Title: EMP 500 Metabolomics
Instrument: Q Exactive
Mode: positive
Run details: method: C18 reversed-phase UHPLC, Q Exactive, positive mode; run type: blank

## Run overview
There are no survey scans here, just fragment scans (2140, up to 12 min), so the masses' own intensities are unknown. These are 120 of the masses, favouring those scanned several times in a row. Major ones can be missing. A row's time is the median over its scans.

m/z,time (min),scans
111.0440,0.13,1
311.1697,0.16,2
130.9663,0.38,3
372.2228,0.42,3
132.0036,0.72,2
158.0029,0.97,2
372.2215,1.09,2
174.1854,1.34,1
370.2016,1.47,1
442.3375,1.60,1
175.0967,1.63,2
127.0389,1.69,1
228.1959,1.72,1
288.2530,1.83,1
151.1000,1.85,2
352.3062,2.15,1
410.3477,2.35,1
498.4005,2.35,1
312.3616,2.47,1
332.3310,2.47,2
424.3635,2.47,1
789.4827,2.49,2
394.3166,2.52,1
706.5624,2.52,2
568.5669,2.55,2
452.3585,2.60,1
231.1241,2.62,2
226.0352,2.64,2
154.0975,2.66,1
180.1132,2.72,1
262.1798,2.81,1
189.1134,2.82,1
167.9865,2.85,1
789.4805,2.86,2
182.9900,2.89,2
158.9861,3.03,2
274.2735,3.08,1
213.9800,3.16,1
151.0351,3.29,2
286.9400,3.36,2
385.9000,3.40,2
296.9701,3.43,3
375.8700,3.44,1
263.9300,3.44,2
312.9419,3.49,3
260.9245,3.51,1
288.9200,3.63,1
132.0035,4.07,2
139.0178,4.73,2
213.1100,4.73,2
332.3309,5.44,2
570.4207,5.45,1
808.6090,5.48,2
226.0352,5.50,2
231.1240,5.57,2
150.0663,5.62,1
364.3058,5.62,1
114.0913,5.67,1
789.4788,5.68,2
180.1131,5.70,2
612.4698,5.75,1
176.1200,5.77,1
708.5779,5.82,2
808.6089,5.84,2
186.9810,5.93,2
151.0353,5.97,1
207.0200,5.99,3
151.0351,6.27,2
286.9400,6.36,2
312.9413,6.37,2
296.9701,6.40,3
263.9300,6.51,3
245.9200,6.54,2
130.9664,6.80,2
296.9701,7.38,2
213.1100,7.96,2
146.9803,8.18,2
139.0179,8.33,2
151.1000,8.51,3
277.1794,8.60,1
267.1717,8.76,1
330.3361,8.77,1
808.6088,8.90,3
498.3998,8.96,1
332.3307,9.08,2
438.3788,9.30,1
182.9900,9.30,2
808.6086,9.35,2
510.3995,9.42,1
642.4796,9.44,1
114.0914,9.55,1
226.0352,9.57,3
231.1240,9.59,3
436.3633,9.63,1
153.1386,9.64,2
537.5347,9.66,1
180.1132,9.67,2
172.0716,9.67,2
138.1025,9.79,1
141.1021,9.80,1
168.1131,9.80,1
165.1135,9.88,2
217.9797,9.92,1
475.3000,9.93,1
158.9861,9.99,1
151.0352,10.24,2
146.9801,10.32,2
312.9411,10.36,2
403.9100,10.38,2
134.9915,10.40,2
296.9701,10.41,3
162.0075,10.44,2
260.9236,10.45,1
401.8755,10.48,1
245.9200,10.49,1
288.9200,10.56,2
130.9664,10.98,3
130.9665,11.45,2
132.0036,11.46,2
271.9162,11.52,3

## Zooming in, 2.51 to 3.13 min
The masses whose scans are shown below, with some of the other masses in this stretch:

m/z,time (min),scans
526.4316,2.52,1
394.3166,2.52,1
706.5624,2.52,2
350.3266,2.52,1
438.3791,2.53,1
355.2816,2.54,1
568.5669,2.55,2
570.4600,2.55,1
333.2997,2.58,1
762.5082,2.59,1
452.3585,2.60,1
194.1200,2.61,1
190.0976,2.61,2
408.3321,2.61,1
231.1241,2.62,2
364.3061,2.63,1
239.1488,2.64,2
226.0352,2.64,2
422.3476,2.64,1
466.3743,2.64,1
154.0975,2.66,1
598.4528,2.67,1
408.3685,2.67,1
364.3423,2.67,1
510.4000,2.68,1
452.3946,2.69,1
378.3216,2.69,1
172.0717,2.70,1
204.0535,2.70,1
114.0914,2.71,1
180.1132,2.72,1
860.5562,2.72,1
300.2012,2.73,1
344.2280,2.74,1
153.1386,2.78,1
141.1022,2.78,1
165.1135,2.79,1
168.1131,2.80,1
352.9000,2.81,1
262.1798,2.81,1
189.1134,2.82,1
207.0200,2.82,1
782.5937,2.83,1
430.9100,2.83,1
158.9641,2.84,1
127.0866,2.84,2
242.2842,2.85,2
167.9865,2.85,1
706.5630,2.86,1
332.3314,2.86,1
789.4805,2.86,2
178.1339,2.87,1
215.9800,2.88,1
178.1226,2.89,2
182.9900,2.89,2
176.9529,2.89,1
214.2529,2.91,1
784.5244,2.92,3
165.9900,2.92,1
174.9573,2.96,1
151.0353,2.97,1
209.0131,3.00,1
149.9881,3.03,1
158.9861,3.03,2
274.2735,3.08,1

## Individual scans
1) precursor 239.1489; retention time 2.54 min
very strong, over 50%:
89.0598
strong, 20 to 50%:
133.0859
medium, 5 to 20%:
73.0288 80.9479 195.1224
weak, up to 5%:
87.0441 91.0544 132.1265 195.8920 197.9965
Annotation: Ion formula C10H23O6+; adduct and structure open. Estimated probability 0.99. Likely class: Organooxygen compounds. May be an in-source fragment.

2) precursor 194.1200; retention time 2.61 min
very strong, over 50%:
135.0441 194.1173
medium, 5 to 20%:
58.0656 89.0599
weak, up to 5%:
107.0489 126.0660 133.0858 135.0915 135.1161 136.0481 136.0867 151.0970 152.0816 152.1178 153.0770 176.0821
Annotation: Ion C11H16NO2+, likely [M+H]+ of C11H15NO2; structure open. Estimated probability 0.89.

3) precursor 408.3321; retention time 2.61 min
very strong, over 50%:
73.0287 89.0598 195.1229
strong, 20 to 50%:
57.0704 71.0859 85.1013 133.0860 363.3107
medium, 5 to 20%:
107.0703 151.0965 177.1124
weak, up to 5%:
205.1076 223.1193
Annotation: Mass differences fit CH3NO to 363.3107. Assigned ions: 363.3107 C20H43O5+, 195.1229 C8H19O5+, 73.0287 C3H5O2+, 57.0704 C4H9+. Tentatively 2-[2-[2-(2-dodecoxyethoxy)ethoxy]ethoxy]ethyl formate, CCCCCCCCCCCCOCCOCCOCCOCCOC=O or a related isomer (C21H42O6, [M+NH4]+). Estimated probability 0.52. Likely class: Carboxylic acids and derivatives.
Candidates for C21H42O6 [M+NH4]+, with the chance of each:
2-[2-[2-(2-dodecoxyethoxy)ethoxy]ethoxy]ethyl formate, CCCCCCCCCCCCOCCOCCOCCOCCOC=O (0.41)
not listed (0.59)

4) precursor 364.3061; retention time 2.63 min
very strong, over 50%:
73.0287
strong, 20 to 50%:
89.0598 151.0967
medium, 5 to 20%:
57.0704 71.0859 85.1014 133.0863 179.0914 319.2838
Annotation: Tentatively 2-[2-(2-dodecoxyethoxy)ethoxy]ethyl formate, CCCCCCCCCCCCOCCOCCOCCOC=O or a related isomer (C19H38O5, [M+NH4]+). Estimated probability 0.52. Likely class: Carboxylic acids and derivatives.
Candidates for C19H38O5 [M+NH4]+, with the chance of each:
2-[2-(2-dodecoxyethoxy)ethoxy]ethyl formate, CCCCCCCCCCCCOCCOCCOCCOC=O (0.42)
not listed (0.58)

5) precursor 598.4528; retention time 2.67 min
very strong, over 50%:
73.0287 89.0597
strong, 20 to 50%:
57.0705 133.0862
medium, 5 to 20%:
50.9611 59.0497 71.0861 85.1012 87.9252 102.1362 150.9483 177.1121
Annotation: Best ion formula, uncertain: C30H64NO10+. Estimated probability 0.60.
Candidates for C30H60O10 [M+NH4]+, with the chance of each:
CCCCCCCCCCCCCC(=O)OCCOCCOCCOCCOCCOCCOCCOCCO (0.08)
CCCCCCCCCCCCOCCOCCOCCOCCOCCOCCOCCOCCOC(C)=O (0.03)
not listed (0.89)

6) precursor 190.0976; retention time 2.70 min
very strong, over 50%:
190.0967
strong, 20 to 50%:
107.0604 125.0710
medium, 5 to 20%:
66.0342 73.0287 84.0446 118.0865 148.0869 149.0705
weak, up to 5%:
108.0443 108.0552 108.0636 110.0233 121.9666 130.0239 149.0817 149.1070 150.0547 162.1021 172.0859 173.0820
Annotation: Mass differences fit C2H2O to 148.0869. Assigned product ions: 149.0705 C8H9N2O+, 148.0869 C8H10N3+, 125.0710 C6H9N2O+, 107.0604 C6H7N2+, 84.0446 C4H6NO+, 66.0342 C4H4N+. Ion C10H12N3O+, likely [M+H]+ of C10H11N3O; structure open. Estimated probability 0.71.
Candidates for C10H11N3O [M+H]+, with the chance of each:
Cc1cc(C)n2c(=O)cc(C)nc2n1 (in silico) (0.11)
not listed (0.89)

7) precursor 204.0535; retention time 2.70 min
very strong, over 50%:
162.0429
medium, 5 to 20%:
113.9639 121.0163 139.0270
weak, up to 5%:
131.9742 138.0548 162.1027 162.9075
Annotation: Mass differences fit C2H2O to 162.0429. Best ion formula, uncertain: C8H11KN3O+. This ion alone may not settle the call. Estimated probability 0.83.

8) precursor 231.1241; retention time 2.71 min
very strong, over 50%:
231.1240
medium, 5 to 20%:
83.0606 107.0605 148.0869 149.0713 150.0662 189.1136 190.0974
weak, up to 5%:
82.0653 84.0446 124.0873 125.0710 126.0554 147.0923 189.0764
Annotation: Ion formula C12H15N4O+; adduct and structure open. Estimated probability 1.00.

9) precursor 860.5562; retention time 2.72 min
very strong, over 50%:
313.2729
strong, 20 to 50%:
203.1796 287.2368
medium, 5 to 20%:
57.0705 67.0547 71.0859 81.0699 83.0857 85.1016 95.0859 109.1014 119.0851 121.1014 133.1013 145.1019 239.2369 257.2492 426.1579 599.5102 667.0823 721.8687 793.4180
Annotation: Low-mass fragments fit 109.1014 C8H13+, 95.0859 C7H11+, 81.0699 C6H9+, 71.0859 C5H11+, 57.0705 C4H9+.

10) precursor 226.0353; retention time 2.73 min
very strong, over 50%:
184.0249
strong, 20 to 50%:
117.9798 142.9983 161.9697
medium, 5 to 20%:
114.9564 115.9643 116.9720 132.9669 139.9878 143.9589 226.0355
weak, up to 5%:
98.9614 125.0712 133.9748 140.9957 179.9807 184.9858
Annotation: Mass differences fit C2H2O to 184.0249. Low-mass fragments fit 142.9983 C5H3O5+.

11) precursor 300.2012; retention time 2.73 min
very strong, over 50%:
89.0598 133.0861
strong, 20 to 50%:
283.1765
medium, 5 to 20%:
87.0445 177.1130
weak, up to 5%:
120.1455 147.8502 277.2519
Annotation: Fragments: 283.1765 C12H27O7+, 133.0861 C6H13O3+, 89.0598 C4H9O2+, 87.0445 C4H7O2+. [M+NH4]+ of C12H26O7: Hexaethylene glycol, OCCOCCOCCOCCOCCOCCO. Estimated probability 0.94. Likely class: Organooxygen compounds.
Candidates for C12H26O7 [M+NH4]+, with the chance of each:
Hexaethylene glycol, OCCOCCOCCOCCOCCOCCO (0.94)
not listed (0.06)

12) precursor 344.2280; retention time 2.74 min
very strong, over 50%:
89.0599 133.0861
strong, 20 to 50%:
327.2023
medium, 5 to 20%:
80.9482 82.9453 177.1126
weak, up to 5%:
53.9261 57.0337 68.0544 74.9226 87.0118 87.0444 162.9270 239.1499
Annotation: Assigned product ions: 133.0861 C6H13O3+, 89.0599 C4H9O2+. [M+NH4]+ of C14H30O8: heptaethylene glycol, OCCOCCOCCOCCOCCOCCOCCO. Estimated probability 0.93. Likely class: Organooxygen compounds.
Candidates for C14H30O8 [M+NH4]+, with the chance of each:
heptaethylene glycol, OCCOCCOCCOCCOCCOCCOCCO (0.93)
not listed (0.07)

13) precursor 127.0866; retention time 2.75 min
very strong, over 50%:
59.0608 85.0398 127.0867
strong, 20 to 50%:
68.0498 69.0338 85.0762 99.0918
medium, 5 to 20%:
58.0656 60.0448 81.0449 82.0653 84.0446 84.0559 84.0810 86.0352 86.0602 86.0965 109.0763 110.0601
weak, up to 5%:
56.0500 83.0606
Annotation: Ion formula C6H11N2O+; adduct and structure open. Estimated probability 1.00.

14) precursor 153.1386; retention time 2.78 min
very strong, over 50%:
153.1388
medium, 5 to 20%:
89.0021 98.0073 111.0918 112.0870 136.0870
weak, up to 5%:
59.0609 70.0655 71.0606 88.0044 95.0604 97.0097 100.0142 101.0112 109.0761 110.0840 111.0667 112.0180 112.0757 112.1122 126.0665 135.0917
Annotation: Mass differences fit C3H6 to 111.0918. Best ion formula, uncertain: C9H17N2+.

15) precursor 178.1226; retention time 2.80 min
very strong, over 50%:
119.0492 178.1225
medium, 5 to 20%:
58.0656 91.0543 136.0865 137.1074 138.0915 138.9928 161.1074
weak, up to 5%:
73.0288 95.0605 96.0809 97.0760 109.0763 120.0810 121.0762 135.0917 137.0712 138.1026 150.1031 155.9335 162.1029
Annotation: Ion formula C11H16NO+; adduct and structure open. Estimated probability 1.00.
Candidates for C11H16NO [M]+, with the chance of each:
(2-formylphenyl)methyl-trimethylazanium, C[N+](C)(C)Cc1ccccc1C=O (0.08)
(3-formylphenyl)methyl-trimethylazanium, C[N+](C)(C)Cc1cccc(C=O)c1 (0.05)
not listed (0.87)

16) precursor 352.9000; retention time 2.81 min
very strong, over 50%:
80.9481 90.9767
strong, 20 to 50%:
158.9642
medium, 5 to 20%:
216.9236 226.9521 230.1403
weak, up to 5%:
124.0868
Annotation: Reads as inorganic or metal-containing ion. Estimated probability 0.80.

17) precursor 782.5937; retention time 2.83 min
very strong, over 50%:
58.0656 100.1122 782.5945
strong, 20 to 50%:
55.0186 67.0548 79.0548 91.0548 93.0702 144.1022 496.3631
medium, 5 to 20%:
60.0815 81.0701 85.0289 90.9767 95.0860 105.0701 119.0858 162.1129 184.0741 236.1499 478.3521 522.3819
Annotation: Fragment formulas: 144.1022 C7H14NO2+, 100.1122 C6H14N+, 58.0656 C3H8N+. DGTS or DGTA betaine lipid; DGTS 38:7; C48H79NO7; [M+H]+.

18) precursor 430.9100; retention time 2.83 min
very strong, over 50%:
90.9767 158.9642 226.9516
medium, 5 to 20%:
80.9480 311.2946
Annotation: Reads as salt cluster ion. Estimated probability 0.80.

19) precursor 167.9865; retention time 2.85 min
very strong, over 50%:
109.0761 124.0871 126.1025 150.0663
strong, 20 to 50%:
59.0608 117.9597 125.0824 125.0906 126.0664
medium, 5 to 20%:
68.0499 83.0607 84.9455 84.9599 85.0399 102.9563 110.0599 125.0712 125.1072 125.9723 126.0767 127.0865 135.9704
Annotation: Reads as inorganic or metal-containing ion. A better scan would help confirm this. Estimated probability 0.73.

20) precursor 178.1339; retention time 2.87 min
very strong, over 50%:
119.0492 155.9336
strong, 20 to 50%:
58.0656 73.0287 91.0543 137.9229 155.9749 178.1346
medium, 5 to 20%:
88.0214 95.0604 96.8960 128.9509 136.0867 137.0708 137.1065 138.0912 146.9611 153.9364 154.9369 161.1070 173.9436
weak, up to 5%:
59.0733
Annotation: Mass differences fit NH3 to 161.1070, C3H6 to 136.0867. Best ion formula, uncertain: C10H16N3+. The call may need more than this one scan.

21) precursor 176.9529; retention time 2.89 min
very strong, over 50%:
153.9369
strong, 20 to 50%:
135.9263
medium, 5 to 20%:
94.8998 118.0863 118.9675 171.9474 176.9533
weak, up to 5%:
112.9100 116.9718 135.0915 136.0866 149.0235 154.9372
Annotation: Reads as inorganic or metal-containing ion. Estimated probability 0.80.

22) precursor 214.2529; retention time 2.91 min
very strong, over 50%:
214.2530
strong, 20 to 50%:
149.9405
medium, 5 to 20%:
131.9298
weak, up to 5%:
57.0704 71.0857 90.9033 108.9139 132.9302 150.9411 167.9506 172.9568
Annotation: Best ion formula, uncertain: C14H32N+.

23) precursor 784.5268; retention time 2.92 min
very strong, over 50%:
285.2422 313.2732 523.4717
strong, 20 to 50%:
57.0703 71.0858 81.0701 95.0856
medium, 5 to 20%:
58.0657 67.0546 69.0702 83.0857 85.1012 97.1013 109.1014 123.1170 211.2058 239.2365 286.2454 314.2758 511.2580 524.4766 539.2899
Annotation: sulfoquinovosyldiacylglycerol; SQDG 14:0_16:0; C39H74O12S; [M+NH4]+.

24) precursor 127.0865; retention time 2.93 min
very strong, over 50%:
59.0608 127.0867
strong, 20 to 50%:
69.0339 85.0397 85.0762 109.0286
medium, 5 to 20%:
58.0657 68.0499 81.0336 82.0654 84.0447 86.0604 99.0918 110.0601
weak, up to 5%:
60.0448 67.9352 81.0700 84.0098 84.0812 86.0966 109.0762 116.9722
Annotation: Fragment formulas: 85.0762 C4H9N2+, 59.0608 C2H7N2+. Ion formula C6H11N2O+; adduct and structure open. Estimated probability 1.00.

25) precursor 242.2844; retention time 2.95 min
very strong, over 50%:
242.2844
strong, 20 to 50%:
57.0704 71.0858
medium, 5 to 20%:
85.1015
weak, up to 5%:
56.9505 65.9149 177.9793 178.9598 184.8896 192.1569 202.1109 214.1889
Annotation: Ion formula C16H36N+; adduct and structure open. Estimated probability 0.97. Likely class: Organonitrogen compounds. A better scan would help confirm this.

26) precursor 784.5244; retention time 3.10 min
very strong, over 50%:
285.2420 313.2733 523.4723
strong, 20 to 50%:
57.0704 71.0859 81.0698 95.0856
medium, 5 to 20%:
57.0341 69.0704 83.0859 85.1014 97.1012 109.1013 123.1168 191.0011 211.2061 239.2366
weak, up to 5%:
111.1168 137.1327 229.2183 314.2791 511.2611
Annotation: Assigned product ions: 523.4723 C33H63O4+, 313.2733 C19H37O3+, 285.2420 C17H33O3+, 57.0704 C4H9+. The fragments point to sulfoquinovosyldiacylglycerol: SQDG 14:0_16:0, C39H74O12S, [M+NH4]+. Branching and the place of the chain on the backbone are not determined.

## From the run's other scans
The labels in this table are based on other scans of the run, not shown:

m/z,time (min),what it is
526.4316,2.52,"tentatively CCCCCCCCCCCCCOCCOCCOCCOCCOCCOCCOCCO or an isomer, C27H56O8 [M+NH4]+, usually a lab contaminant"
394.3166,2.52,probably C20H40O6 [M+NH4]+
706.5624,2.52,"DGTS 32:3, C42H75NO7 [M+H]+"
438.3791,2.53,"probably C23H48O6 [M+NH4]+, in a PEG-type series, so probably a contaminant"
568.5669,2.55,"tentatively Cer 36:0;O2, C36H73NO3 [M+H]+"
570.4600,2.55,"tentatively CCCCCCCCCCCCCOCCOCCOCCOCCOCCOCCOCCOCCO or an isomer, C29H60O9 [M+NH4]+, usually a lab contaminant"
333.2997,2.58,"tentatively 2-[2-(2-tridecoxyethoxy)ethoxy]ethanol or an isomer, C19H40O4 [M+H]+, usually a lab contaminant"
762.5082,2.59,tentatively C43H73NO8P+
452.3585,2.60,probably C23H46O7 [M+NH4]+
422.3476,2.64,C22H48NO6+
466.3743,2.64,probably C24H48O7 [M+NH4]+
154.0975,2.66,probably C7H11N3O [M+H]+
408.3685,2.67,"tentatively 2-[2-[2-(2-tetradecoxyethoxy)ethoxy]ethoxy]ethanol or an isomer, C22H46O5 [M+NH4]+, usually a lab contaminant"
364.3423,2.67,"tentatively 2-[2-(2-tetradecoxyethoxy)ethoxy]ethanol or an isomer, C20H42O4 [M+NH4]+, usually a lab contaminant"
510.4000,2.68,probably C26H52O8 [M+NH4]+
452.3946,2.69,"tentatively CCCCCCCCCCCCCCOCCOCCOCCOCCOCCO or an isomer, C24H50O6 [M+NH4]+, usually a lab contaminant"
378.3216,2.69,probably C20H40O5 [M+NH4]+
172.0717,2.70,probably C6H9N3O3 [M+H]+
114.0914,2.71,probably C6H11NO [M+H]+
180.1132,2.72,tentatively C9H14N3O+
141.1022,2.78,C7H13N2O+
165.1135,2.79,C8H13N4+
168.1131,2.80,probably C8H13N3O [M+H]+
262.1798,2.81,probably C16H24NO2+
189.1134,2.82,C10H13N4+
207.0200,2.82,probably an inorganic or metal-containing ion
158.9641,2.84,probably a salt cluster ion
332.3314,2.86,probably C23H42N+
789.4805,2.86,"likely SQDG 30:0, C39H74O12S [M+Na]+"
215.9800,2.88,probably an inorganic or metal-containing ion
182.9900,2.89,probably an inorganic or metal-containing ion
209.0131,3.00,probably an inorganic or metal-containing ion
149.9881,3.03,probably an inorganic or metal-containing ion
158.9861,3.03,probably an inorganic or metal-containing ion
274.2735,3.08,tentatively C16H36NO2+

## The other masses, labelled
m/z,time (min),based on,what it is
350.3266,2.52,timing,"probably [M+NH4]+ of the molecule that gives 333.2997 (tentatively 2-[2-(2-tridecoxyethoxy)ethoxy]ethanol or an isomer), usually a lab contaminant"
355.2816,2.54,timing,"probably [M+Na]+ of the molecule that gives 333.2997 (tentatively 2-[2-(2-tridecoxyethoxy)ethoxy]ethanol or an isomer), usually a lab contaminant"
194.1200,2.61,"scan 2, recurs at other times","probably C11H15NO2 [M+H]+ (perhaps background, or a peak's tail)"
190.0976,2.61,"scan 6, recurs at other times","probably C10H11N3O [M+H]+ (perhaps background, or a peak's tail)"
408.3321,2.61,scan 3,"tentatively 2-[2-[2-(2-dodecoxyethoxy)ethoxy]ethoxy]ethyl formate or an isomer, C21H42O6 [M+NH4]+, usually a lab contaminant"
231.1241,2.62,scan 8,C12H15N4O+
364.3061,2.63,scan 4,"tentatively 2-[2-(2-dodecoxyethoxy)ethoxy]ethyl formate or an isomer, C19H38O5 [M+NH4]+, usually a lab contaminant"
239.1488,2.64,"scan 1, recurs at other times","C10H23O6+ (perhaps background, or a peak's tail)"
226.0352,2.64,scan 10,unlabelled
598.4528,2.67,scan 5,tentatively C30H64NO10+
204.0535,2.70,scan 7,tentatively C8H11KN3O+
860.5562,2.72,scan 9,unlabelled
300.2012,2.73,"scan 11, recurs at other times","Hexaethylene glycol, C12H26O7 [M+NH4]+, usually a lab contaminant (perhaps background, or a peak's tail)"
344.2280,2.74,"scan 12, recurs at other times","heptaethylene glycol, C14H30O8 [M+NH4]+, usually a lab contaminant (perhaps background, or a peak's tail)"
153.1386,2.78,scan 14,tentatively C9H17N2+
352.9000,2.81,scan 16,probably an inorganic or metal-containing ion
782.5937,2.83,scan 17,"DGTS 38:7, C48H79NO7 [M+H]+"
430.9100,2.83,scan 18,probably a salt cluster ion
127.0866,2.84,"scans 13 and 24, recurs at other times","C6H11N2O+ (perhaps background, or a peak's tail)"
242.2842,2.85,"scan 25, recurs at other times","probably C16H36N+ (perhaps background, or a peak's tail)"
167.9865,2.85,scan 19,probably an inorganic or metal-containing ion
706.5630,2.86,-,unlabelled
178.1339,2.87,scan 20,tentatively C10H16N3+
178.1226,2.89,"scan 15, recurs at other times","C11H16NO+ (perhaps background, or a peak's tail)"
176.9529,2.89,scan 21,probably an inorganic or metal-containing ion
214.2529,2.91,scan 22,tentatively C14H32N+
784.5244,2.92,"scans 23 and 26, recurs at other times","SQDG 14:0_16:0, C39H74O12S [M+NH4]+ (perhaps background, or a peak's tail)"
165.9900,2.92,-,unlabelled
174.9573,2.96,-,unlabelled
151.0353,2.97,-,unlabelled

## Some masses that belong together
- At 2.58 min, 3 masses probably come from one molecule, tentatively 2-[2-(2-tridecoxyethoxy)ethoxy]ethanol or an isomer (C19H40O4), usually a lab contaminant: 333.2997 [M+H]+, 355.2816 [M+Na]+ and 350.3266 [M+NH4]+.